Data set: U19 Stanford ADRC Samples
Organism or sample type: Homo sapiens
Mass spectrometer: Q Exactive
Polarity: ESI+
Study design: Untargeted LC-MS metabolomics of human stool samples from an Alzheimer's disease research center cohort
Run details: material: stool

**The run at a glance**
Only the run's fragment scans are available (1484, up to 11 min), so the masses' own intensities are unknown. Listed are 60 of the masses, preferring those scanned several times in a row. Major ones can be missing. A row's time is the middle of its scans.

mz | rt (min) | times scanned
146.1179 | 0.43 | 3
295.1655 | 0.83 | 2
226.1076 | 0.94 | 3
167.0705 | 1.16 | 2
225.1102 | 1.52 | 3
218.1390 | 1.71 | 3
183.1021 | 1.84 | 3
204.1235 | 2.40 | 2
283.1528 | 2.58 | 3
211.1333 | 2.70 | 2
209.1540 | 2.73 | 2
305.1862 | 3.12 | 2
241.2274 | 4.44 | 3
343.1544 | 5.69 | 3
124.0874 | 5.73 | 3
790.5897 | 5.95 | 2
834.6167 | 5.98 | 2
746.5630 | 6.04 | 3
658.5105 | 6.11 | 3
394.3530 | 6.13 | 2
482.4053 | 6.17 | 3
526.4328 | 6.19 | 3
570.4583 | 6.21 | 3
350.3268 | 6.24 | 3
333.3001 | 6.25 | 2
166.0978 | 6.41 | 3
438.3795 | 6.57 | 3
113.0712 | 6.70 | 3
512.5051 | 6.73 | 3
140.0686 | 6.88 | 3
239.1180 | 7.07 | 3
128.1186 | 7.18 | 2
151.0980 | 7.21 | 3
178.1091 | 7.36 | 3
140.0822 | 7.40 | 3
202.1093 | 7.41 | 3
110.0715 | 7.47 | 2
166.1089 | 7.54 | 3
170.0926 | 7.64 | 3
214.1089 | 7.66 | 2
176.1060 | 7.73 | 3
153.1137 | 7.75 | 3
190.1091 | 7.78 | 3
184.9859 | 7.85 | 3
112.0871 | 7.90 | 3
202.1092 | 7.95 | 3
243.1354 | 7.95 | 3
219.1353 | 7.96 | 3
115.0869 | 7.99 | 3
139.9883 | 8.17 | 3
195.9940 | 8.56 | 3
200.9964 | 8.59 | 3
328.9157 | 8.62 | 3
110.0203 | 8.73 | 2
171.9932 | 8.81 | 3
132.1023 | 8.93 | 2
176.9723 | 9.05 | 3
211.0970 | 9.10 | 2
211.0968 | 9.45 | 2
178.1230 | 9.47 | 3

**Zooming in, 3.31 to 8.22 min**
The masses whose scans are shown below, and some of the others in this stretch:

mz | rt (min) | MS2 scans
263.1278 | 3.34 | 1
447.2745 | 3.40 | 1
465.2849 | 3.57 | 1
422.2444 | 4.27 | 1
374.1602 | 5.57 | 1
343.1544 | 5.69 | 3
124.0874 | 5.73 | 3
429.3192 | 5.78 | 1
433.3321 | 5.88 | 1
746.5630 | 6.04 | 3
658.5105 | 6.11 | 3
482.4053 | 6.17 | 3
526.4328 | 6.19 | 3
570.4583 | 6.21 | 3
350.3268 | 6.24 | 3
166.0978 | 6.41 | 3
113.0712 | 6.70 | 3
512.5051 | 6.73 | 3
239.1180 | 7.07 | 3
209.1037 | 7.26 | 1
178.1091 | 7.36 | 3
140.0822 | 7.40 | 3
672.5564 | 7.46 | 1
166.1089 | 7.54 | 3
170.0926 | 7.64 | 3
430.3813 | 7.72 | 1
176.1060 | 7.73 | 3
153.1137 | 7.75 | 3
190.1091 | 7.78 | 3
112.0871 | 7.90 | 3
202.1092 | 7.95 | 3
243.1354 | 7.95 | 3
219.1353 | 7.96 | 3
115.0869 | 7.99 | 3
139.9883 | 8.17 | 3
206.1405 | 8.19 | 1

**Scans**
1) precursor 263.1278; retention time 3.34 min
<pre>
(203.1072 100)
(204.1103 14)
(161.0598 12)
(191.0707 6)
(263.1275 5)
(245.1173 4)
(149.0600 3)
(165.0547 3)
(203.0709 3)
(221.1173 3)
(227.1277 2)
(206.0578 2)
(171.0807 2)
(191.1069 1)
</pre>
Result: Composition C15H19O4+; not identified further.
Peak formulas, by exact mass: 161.0598: C10H9O2+ | 191.0707: C11H11O3+ loss of C4H8O | 203.1072: C13H15O2+ loss of C2H4O2 | 245.1173: C15H17O3+ loss of H2O | 263.1275: C15H19O4+ (precursor)

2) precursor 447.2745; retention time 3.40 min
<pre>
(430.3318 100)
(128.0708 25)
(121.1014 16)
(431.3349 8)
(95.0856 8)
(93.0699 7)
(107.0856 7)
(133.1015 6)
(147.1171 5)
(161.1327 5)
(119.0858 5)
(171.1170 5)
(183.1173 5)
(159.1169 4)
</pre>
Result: Tentative composition C26H39O6+. Some main peaks are unassigned, so the spectrum may be mixed.

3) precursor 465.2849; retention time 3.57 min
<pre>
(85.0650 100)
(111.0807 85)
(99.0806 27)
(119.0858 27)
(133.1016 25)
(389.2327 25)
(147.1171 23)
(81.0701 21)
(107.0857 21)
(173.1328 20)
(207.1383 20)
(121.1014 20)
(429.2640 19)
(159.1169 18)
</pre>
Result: Composition C26H41O7+; not identified further.
Peak formulas, by exact mass: 81.0701: C6H9+ | 85.0650: C5H9O+ | 99.0806: C6H11O+ | 107.0857: C8H11+ | 111.0807: C7H11O+ | 119.0858: C9H11+ | 121.1014: C9H13+ | 133.1016: C10H13+ | 147.1171: C11H15+ | 159.1169: C12H15+ | 173.1328: C13H17+ | 207.1383: C13H19O2+ | 389.2327: C23H33O5+ loss of C3H8O2 | 429.2640: C26H37O5+ loss of 2 H2O

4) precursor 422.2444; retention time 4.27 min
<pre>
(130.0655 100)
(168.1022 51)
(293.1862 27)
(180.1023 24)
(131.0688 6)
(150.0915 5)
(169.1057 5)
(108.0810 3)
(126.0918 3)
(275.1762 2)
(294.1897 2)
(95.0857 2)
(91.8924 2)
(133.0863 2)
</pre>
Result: C25H32N3O3+; most likely C25H31N3O3 as [M+H]+. No structure assigned.
Peak formulas, by exact mass: 130.0655: C9H8N+ | 150.0915: C9H12NO+ | 168.1022: C9H14NO2+ | 180.1023: C10H14NO2+ | 293.1862: C16H25N2O3+

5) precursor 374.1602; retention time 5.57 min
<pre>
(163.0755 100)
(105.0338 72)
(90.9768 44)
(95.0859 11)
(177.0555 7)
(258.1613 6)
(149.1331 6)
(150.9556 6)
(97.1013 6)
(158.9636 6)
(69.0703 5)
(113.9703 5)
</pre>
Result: C20H24NO6+; most likely C20H20O6 as [M+NH4]+. No structure assigned.
Peak formulas, by exact mass: 69.0703: C5H9+ | 95.0859: C7H11+ | 97.1013: C7H13+ | 105.0338: C7H5O+ | 149.1331: C11H17+ | 163.0755: C10H11O2+ | 177.0555: C10H9O3+

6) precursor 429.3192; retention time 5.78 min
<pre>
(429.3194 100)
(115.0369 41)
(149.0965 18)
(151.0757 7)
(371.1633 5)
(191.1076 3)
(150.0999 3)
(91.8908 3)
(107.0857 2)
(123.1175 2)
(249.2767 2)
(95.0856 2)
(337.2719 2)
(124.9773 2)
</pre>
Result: C22H46NaO6+; most likely C22H46O6 as [M+Na]+. No structure assigned.
Peak formulas, by exact mass: 95.0856: C7H11+ | 107.0857: C8H11+ | 115.0369: C3H8NaO3+ | 123.1175: C9H15+ | 149.0965: C10H13O+ | 151.0757: C9H11O2+ | 337.2719: C19H38NaO3+ loss of C3H8O3 | 429.3194: C22H46NaO6+ (precursor)

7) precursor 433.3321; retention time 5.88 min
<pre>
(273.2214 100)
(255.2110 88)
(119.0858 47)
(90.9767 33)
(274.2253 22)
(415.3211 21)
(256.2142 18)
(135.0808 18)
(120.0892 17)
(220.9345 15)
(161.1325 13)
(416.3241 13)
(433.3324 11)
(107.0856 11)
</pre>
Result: C27H45O4+; most likely C27H44O4 as [M+H]+. No structure assigned.
Peak formulas, by exact mass: 107.0856: C8H11+ | 119.0858: C9H11+ | 135.0808: C9H11O+ | 161.1325: C12H17+ | 255.2110: C19H27+ | 273.2214: C19H29O+ | 415.3211: C27H43O3+ loss of H2O | 433.3324: C27H45O4+ (precursor)
Ranked candidates for C27H44O4 [M+H]+: CC1COC2(OC3CC4C5CCC6CC(O)CCC6(C)C5CCC4(C)C3C2C)C(O)C1: 0.05 | Barbourgenin, CC1C2C(CC3C4CCC5CC(O)CCC5(C)C4CCC32C)OC12CCC(CO)CO2: 0.05 | CC1COC(C2(O)OC3CC4C5CCC6CC(O)CCC6(C)C5CCC4(C)C3C2C)C1: 0.05 | CC1C2C(CC3C4CCC5CC(O)CCC5(C)C4CCC32C)OC12CCC(C)(O)CO2: 0.03 | none of these: 0.82

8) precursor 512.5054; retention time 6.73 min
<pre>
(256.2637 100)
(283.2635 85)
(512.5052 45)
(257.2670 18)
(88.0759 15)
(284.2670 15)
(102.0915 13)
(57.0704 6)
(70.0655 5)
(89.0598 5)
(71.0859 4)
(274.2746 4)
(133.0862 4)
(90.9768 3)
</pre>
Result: Composition C32H66NO3+; not identified further.
Peak formulas, by exact mass: 57.0704: C4H9+ | 70.0655: C4H8N+ | 71.0859: C5H11+ | 88.0759: C4H10NO+ | 102.0915: C5H12NO+ | 256.2637: C16H34NO+ | 274.2746: C16H36NO2+ | 283.2635: C18H35O2+ | 512.5052: C32H66NO3+ (precursor)

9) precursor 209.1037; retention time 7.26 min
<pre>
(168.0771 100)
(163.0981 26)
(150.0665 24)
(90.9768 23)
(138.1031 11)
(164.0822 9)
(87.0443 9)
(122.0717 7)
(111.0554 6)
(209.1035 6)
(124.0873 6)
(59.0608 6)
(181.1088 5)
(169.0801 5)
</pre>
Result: Composition C9H13N4O2+; not identified further.
Peak formulas, by exact mass: 59.0608: C2H7N2+ | 87.0443: C4H7O2+ | 111.0554: C5H7N2O+ loss of C4H6N2O | 122.0717: C6H8N3+ loss of C3H5NO2 | 124.0873: C6H10N3+ loss of C3H3NO2 | 138.1031: C7H12N3+ loss of C2HNO2 | 150.0665: C7H8N3O+ loss of C2H5NO | 163.0981: C8H11N4+ loss of CH2O2 | 164.0822: C8H10N3O+ loss of CH3NO | 168.0771: C7H10N3O2+ loss of C2H3N | 181.1088: C8H13N4O+ loss of CO | 209.1035: C9H13N4O2+ (precursor)

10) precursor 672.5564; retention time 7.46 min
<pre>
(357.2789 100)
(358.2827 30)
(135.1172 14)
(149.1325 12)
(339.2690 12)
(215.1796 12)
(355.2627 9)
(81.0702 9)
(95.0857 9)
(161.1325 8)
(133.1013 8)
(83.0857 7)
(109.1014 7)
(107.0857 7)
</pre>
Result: C42H74NO5+; most likely C42H70O5 as [M+NH4]+. No structure assigned.
Peak formulas, by exact mass: 81.0702: C6H9+ | 83.0857: C6H11+ | 95.0857: C7H11+ | 107.0857: C8H11+ | 109.1014: C8H13+ | 133.1013: C10H13+ | 135.1172: C10H15+ | 149.1325: C11H17+ | 161.1325: C12H17+ | 215.1796: C16H23+ | 339.2690: C24H35O+ | 355.2627: C24H35O2+ | 357.2789: C24H37O2+
Ranked candidates for C42H70O5 [M+NH4]+: CCCCCC=CCC=CCCCCCCCC(=O)OC1CCC2(C)C(CCC3C2CC(O)C2(C)C(C(C)CCC(=O)O)CCC32)C1: 0.14 | CCCCCC=CCC=CCCCCCCCC(=O)OC1CCC2(C)C(C1)CC(O)C1C2CCC2(C)C(C(C)CCC(=O)O)CCC12 (in silico): 0.11 | none of these: 0.75

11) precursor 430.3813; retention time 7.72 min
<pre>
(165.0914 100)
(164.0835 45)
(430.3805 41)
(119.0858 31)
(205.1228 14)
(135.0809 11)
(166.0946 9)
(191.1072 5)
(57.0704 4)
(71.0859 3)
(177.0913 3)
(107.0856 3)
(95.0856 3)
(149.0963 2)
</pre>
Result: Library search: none. No confident formula. Fragments with one fitting formula: 135.0809 C9H11O+, 119.0858 C9H11+.

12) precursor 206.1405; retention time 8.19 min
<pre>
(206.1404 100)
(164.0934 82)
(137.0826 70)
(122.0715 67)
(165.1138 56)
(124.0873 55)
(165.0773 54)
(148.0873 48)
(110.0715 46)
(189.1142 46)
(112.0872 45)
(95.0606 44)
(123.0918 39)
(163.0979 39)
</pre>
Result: Tentative composition C10H16N5+.
Peak formulas, by exact mass: 95.0606: C5H7N2+ | 110.0715: C5H8N3+ loss of C5H8N2 | 112.0872: C5H10N3+ loss of C5H6N2 | 122.0715: C6H8N3+ loss of C4H8N2 | 123.0918: C7H11N2+ loss of C3H5N3 | 124.0873: C6H10N3+ loss of C4H6N2 | 137.0826: C6H9N4+ loss of C4H7N | 148.0873: C8H10N3+ loss of C2H6N2 | 163.0979: C8H11N4+ loss of C2H5N | 164.0934: C7H10N5+ loss of C3H6 | 165.1138: C8H13N4+ loss of C2H3N | 189.1142: C10H13N4+ loss of NH3 | 206.1404: C10H16N5+ (precursor)

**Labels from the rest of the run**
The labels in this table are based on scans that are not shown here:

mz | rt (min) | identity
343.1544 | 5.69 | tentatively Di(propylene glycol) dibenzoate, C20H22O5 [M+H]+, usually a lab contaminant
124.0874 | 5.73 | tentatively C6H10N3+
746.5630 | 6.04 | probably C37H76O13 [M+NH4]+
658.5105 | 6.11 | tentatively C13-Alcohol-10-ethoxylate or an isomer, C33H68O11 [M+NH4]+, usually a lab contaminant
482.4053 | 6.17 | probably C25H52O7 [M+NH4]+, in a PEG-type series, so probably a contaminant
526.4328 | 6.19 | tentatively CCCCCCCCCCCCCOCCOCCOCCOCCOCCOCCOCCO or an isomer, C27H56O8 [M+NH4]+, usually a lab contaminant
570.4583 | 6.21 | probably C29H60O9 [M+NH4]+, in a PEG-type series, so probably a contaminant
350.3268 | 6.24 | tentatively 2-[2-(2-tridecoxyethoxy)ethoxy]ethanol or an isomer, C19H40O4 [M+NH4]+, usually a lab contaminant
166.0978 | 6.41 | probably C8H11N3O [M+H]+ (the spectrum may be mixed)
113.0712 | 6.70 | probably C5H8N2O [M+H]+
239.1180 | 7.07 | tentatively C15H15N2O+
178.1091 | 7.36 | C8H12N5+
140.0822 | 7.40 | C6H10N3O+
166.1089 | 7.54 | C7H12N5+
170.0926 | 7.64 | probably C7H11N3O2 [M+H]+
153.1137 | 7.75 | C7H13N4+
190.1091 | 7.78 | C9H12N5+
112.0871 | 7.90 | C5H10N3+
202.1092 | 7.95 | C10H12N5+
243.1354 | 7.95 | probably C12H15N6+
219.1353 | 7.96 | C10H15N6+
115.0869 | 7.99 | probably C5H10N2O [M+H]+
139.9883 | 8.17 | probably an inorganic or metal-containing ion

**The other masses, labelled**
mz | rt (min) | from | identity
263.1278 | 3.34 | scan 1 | C15H19O4+
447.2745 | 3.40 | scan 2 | tentatively C26H39O6+ (the spectrum may be mixed)
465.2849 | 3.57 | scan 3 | C26H41O7+
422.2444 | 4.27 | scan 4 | probably C25H31N3O3 [M+H]+
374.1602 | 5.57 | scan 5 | probably C20H20O6 [M+NH4]+
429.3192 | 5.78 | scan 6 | probably C22H46O6 [M+Na]+
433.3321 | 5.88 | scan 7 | probably C27H44O4 [M+H]+
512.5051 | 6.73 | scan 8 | C32H66NO3+
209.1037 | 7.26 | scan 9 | C9H13N4O2+
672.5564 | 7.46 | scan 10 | probably C42H70O5 [M+NH4]+
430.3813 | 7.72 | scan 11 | no label
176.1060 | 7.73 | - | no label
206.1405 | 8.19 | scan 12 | tentatively C10H16N5+